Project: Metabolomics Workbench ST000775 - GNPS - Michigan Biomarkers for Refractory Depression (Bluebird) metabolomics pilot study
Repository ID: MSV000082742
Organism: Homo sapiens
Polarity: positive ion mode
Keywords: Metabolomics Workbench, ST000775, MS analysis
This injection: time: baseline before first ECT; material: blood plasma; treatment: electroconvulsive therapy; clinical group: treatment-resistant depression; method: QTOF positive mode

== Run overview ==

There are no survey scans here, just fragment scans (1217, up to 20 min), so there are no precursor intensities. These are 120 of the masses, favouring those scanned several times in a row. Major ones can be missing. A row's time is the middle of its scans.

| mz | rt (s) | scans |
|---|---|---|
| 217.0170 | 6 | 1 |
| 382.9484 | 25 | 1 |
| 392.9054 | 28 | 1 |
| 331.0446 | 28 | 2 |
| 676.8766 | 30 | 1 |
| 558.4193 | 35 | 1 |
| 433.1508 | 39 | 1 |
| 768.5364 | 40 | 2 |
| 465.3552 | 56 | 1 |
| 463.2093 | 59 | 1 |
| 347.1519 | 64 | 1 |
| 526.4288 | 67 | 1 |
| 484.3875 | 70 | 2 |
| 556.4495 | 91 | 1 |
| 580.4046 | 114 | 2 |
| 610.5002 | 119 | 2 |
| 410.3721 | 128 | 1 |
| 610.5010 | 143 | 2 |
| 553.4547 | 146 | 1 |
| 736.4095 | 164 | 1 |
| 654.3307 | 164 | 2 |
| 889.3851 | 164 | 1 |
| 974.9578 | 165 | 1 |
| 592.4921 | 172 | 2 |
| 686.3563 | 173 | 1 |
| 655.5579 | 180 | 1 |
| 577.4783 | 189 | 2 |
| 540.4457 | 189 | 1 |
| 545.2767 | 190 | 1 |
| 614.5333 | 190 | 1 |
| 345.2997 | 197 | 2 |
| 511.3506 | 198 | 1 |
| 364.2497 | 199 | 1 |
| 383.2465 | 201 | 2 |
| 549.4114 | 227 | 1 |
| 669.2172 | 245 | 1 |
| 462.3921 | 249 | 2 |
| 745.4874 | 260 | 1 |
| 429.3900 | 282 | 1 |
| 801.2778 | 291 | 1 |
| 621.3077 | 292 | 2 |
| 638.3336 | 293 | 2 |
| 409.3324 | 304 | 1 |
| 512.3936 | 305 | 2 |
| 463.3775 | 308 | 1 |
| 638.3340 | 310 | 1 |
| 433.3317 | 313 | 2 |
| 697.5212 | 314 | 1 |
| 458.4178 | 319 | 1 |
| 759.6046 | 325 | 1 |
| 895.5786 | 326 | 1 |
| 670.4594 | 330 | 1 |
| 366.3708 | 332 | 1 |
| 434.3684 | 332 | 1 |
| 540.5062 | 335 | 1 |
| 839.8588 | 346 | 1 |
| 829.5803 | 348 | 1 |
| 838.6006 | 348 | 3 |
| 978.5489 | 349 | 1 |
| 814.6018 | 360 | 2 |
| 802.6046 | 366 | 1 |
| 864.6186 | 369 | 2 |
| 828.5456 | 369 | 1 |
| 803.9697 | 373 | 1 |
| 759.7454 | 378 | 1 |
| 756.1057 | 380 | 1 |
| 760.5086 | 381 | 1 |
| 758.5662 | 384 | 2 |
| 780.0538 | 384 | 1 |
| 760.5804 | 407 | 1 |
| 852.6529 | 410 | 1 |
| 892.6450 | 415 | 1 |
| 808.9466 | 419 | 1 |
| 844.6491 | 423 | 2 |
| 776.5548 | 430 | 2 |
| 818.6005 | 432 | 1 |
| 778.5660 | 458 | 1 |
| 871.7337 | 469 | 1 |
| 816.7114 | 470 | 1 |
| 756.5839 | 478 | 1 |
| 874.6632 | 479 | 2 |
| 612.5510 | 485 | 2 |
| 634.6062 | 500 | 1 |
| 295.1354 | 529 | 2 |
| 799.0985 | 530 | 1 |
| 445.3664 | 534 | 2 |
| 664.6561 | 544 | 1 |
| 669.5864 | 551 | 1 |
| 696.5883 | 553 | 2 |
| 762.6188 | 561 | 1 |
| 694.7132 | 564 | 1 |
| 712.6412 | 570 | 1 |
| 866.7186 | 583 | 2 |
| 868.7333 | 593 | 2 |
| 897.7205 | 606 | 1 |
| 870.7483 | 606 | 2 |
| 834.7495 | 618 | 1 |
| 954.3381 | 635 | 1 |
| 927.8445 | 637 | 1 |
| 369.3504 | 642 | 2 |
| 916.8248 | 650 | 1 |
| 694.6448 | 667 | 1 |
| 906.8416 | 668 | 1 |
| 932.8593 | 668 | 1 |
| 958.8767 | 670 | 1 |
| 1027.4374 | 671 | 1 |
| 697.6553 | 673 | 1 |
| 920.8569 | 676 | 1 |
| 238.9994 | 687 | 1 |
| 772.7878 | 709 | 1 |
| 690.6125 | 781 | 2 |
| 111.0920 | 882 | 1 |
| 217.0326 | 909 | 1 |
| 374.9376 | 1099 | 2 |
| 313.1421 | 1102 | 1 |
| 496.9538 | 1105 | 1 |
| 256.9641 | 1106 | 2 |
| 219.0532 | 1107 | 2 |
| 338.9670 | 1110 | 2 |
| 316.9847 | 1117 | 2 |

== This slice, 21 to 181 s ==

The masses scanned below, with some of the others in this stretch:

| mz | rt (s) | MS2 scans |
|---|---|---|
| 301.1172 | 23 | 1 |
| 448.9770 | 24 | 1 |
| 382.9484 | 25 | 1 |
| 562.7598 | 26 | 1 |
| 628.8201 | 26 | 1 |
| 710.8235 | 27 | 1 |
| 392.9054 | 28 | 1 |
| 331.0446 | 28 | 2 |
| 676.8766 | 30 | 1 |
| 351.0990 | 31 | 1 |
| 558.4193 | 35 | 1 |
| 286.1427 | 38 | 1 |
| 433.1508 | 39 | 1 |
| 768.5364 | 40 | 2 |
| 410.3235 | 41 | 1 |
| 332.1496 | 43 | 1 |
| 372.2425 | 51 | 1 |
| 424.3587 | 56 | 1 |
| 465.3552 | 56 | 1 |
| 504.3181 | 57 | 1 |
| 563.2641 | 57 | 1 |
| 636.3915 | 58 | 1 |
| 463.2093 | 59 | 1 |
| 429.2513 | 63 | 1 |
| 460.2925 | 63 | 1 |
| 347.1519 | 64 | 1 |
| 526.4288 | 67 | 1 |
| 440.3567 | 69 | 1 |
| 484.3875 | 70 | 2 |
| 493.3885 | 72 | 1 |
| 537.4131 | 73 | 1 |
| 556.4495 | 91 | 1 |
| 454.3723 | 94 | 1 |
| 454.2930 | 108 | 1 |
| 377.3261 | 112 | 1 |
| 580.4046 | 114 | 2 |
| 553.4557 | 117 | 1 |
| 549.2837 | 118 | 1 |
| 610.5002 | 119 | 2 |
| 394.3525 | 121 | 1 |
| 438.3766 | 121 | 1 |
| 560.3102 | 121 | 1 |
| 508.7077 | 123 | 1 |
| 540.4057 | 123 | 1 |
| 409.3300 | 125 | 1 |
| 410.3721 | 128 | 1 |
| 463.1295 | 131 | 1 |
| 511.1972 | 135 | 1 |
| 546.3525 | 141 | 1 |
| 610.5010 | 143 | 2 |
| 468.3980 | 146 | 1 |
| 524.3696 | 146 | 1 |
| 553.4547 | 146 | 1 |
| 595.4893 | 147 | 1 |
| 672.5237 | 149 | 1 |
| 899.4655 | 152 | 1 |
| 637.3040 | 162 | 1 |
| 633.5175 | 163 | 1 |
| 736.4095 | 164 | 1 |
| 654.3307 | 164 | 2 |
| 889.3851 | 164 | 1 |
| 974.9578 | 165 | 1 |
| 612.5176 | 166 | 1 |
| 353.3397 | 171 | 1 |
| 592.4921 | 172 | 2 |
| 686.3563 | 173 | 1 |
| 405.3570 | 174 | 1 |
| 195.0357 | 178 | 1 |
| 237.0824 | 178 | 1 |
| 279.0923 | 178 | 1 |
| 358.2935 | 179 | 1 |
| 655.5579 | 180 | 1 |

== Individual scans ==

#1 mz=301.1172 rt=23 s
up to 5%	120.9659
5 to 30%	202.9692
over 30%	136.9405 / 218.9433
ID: Ion formula probably C16H17N2O4+. Possibly formed in the source. Some main peaks are unassigned, so the spectrum may be mixed.

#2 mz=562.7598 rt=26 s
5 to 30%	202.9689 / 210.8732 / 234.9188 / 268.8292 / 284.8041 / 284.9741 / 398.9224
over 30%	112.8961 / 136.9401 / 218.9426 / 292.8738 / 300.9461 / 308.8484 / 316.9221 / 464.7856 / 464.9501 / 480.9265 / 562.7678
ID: Reads as inorganic or metal-containing ion.

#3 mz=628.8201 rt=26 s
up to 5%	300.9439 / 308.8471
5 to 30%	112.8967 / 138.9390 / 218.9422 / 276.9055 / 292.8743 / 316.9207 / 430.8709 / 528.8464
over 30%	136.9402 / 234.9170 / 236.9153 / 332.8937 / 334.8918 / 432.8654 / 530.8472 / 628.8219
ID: Reads as inorganic or metal-containing ion.

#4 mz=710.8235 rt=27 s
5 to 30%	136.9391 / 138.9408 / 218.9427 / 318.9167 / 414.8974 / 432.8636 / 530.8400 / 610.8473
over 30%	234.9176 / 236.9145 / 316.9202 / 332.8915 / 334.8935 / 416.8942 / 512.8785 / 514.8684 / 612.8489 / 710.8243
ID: Likely salt cluster ion: C9H13O20PNa7K2+.

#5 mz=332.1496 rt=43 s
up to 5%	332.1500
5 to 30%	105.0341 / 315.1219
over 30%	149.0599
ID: [M+NH4]+ of C18H18O5, probably Diethylene glycol dibenzoate, O=C(OCCOCCOC(=O)c1ccccc1)c1ccccc1. Likely class: Benzene and substituted derivatives.
Ranked candidates for C18H18O5 [M+NH4]+:
Diethylene glycol dibenzoate, O=C(OCCOCCOC(=O)c1ccccc1)c1ccccc1 87%
something else 13%
Peaks:
m/z 332.1500 C18H22NO5+ (precursor)
m/z 315.1219 C18H19O5+ (loss of NH3)
m/z 149.0599 C9H9O2+ (piece *CCOC(=O)c1ccccc1)
m/z 105.0341 C7H5O+ benzoyl

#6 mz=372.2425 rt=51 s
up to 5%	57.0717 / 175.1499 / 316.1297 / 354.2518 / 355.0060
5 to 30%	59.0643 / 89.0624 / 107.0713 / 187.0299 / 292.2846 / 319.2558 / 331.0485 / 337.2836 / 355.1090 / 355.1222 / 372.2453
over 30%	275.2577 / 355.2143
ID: [M+NH4]+ of C16H34O6S; a weak lead is 2-(2-dodecoxyethoxy)ethyl hydrogen sulfate, CCCCCCCCCCCCOCCOCCOS(=O)(=O)O or something close to it. Likely class: Organic sulfuric acids and derivatives.
Peaks:
m/z 372.2453 C16H38NO6S+ (precursor)
m/z 355.2143 C16H35O6S+ (loss of NH3)
m/z 275.2577 C16H35O3+ (loss of H3NO3S)
m/z 107.0713 C4H11O3+

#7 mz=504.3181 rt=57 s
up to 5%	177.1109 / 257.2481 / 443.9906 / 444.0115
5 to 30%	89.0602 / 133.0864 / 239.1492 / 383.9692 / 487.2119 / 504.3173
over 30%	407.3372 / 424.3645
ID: Losses from the precursor: SO3 to 424.3645. Low-mass fragments fit 89.0602 C4H9O2+.

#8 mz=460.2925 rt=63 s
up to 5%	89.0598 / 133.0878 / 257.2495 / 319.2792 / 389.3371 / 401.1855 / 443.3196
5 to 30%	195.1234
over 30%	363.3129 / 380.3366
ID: [M+NH4]+ of C20H42O8S; a weak lead is CCCCCCCCCCCCOCCOCCOCCOCCOS(=O)(=O)O or something close to it. Likely class: Organic sulfuric acids and derivatives.
Peaks:
m/z 363.3129 C20H43O5+ (loss of H3NO3S)
m/z 257.2495 C16H33O2+
m/z 195.1234 C8H19O5+
m/z 89.0598 C4H9O2+

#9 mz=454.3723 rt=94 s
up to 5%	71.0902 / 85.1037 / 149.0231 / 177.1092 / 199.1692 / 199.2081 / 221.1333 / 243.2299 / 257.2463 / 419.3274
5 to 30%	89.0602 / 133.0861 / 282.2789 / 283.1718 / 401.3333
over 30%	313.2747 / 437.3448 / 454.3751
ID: Ion formula probably C23H52NO7+.

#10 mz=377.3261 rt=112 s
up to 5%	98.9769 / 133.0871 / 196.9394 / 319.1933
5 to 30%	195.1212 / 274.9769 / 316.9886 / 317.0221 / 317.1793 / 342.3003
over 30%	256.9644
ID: Ion formula probably C21H45O5+. Some main peaks are unassigned, so the spectrum may be mixed.

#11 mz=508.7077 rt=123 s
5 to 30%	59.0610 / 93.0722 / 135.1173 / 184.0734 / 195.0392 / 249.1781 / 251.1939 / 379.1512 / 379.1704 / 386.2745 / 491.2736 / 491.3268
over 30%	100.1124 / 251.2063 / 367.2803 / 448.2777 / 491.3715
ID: Low-mass fragments fit 135.1173 C10H15+, 100.1124 C6H14N+, 59.0610 C2H7N2+.

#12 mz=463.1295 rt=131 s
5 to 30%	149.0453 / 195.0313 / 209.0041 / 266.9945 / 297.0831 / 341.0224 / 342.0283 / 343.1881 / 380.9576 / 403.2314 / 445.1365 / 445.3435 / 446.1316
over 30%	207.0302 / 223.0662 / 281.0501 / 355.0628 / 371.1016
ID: Reads as siloxane background ion.

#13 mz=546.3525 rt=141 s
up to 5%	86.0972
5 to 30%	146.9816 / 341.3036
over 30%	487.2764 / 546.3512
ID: Likely the lipid LPC 18:0 (C26H54NO7P, [M+Na]+).

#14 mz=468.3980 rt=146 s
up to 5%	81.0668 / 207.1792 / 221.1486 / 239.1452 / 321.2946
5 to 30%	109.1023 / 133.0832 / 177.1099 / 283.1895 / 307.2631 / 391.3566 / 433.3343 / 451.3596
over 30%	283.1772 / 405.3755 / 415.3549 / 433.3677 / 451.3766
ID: Losses from the precursor: NH3 to 451.3766. Low-mass fragments fit 109.1023 C8H13+.

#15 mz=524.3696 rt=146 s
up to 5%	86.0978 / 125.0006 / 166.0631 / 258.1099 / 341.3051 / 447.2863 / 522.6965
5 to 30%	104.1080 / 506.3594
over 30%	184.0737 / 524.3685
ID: Elutes with scan 13, and together they fit one molecule, C26H54NO7P, as [M+Na]+ there and [M+H]+ here. Fragments are those of a lysophosphatidylcholine. Mass fits LPC 18:0, C26H54NO7P, as [M+H]+. Branching and the place of the chain on the backbone are not determined.
Peaks:
m/z 524.3685 C26H55NO7P+ (precursor)
m/z 506.3594 C26H53NO6P+ (loss of H2O)
m/z 341.3051 C21H41O3+ (loss of C5H14NO4P)
m/z 184.0737 C5H15NO4P+
m/z 125.0006 C2H6O4P+
m/z 104.1080 C5H14NO+

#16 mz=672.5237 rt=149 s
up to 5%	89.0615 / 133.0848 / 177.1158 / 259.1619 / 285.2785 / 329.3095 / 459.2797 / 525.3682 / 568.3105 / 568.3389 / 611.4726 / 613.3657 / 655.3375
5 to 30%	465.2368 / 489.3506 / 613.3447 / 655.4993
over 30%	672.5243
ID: [M+NH4]+ of C34H70O11; a weak lead is CCCCCCCCCCCCCCOCCOCCOCCOCCOCCOCCOCCOCCOCCOCCO or something close to it.

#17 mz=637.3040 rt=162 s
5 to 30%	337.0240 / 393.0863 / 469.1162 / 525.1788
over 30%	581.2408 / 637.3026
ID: Candidate ion formulas, none certain: C27H50NaO15+, score 0.11.

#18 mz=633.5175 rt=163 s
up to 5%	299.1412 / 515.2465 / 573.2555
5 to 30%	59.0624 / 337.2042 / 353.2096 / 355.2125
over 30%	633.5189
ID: Ion formula C38H69N2O5+; adduct and structure open. Another ion of the same compound would help confirm this.

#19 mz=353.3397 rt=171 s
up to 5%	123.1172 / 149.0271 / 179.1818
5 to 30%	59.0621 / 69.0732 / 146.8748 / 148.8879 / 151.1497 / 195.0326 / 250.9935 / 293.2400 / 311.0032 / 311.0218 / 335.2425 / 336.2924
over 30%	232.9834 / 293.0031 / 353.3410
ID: Ion formula probably C23H45O2+. The call may need more than this one scan. Some main peaks are unassigned, so the spectrum may be mixed.

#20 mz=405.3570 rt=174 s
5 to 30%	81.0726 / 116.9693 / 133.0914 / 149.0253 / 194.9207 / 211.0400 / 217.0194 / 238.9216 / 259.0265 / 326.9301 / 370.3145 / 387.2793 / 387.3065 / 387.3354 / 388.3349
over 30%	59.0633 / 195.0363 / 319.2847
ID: Losses from the precursor: NH3 to 388.3349.

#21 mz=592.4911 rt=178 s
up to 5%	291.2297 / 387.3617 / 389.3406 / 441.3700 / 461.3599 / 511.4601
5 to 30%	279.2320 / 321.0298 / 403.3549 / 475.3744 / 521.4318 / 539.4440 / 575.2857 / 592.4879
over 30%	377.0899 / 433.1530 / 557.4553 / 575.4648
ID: C36H66NO5+; most likely C36H62O5 as [M+NH4]+. No structure assigned.
Peaks:
m/z 575.4648 C36H63O5+ (loss of NH3)
m/z 557.4553 C36H61O4+ (loss of H2O + NH3)
m/z 539.4440 C36H59O3+ (loss of 2 H2O + NH3)
m/z 279.2320 C18H31O2+

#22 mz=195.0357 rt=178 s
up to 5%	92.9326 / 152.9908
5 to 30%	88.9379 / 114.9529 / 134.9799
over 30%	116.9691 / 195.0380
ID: Reads as inorganic or metal-containing ion.

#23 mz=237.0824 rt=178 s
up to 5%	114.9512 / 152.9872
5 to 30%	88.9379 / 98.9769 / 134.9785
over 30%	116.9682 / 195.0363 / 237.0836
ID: Reads as inorganic or metal-containing ion.

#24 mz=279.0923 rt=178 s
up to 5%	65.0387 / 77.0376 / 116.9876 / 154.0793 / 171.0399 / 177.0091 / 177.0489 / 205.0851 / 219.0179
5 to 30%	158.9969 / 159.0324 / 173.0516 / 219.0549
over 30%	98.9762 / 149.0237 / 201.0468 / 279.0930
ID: [M+H]+ of C18H15OP: Triphenylphosphine oxide, O=P(c1ccccc1)(c1ccccc1)c1ccccc1, or an isomer much like it.

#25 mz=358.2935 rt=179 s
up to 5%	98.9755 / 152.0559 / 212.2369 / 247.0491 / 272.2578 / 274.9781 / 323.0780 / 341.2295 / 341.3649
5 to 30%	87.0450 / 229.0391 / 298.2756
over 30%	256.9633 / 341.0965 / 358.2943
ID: Ion formula probably C20H40NO4+.

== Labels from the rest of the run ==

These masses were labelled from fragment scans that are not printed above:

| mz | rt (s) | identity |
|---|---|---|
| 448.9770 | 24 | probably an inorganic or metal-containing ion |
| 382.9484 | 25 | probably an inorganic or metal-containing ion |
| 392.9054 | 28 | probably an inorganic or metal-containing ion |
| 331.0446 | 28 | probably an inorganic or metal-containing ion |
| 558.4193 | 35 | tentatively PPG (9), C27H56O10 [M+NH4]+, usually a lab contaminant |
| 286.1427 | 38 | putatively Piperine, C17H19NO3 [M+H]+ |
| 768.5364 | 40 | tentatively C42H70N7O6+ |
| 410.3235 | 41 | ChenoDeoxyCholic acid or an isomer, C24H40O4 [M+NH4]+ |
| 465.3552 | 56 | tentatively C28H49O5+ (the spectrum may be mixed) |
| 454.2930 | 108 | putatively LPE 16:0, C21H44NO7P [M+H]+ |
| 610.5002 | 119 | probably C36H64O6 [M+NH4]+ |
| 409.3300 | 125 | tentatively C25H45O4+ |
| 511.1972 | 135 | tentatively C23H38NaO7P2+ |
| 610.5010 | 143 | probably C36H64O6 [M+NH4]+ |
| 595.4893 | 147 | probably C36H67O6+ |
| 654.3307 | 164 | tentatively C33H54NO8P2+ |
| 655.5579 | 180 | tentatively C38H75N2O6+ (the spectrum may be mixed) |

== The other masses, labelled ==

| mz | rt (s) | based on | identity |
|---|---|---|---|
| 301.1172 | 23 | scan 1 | tentatively C16H17N2O4+ (the spectrum may be mixed) |
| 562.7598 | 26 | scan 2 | probably an inorganic or metal-containing ion |
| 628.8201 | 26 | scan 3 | probably an inorganic or metal-containing ion |
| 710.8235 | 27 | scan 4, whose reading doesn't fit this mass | unknown |
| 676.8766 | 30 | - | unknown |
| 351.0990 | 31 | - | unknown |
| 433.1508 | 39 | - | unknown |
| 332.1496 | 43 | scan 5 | likely Diethylene glycol dibenzoate, C18H18O5 [M+NH4]+, usually a lab contaminant |
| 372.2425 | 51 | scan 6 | tentatively 2-(2-dodecoxyethoxy)ethyl hydrogen sulfate or an isomer, C16H34O6S [M+NH4]+, usually a lab contaminant |
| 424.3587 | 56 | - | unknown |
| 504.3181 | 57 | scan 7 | unknown |
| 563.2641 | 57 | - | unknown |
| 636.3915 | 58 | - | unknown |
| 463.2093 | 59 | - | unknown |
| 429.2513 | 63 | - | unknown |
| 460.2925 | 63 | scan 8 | tentatively CCCCCCCCCCCCOCCOCCOCCOCCOS(=O)(=O)O or an isomer, C20H42O8S [M+NH4]+, usually a lab contaminant |
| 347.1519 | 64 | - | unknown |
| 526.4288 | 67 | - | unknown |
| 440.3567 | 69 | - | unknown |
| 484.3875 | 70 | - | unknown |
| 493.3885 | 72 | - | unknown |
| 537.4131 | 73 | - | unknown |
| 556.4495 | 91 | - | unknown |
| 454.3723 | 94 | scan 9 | tentatively C23H52NO7+ |
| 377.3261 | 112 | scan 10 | tentatively C21H45O5+ (the spectrum may be mixed) |
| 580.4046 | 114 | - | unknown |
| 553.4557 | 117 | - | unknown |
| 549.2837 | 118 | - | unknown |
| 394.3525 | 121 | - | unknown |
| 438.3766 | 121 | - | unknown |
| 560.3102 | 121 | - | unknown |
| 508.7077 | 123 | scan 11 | unknown |
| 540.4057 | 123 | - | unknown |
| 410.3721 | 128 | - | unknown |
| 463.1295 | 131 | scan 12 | probably a siloxane background ion |
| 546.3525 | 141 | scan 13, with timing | probably [M+Na]+ of the molecule that gives 524.3696 (LPC 18:0) |
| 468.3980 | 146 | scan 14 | unknown |
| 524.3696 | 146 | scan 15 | LPC 18:0, C26H54NO7P [M+H]+ |
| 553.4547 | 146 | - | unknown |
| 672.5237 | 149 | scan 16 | tentatively CCCCCCCCCCCCCCOCCOCCOCCOCCOCCOCCOCCOCCOCCOCCO or an isomer, C34H70O11 [M+NH4]+, usually a lab contaminant |
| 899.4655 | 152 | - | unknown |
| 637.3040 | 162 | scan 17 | unknown |
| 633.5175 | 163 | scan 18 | probably C38H69N2O5+ |
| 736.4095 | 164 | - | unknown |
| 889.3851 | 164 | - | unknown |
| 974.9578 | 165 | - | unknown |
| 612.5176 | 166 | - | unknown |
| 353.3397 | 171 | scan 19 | tentatively C23H45O2+ (the spectrum may be mixed) |
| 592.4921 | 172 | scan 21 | probably C36H62O5 [M+NH4]+ |
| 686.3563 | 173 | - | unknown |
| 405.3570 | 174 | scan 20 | unknown |
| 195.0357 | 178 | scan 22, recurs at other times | probably an inorganic or metal-containing ion (perhaps background, or a peak's tail) |
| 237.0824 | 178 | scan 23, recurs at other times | probably an inorganic or metal-containing ion (perhaps background, or a peak's tail) |
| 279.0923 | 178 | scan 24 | likely Triphenylphosphine oxide or an isomer, C18H15OP [M+H]+, usually a lab contaminant |
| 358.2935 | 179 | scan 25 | tentatively C20H40NO4+ |

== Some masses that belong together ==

- At 146 s, 2 masses probably come from one molecule, LPC 18:0 (C26H54NO7P): 524.3696 [M+H]+ and 546.3525 [M+Na]+.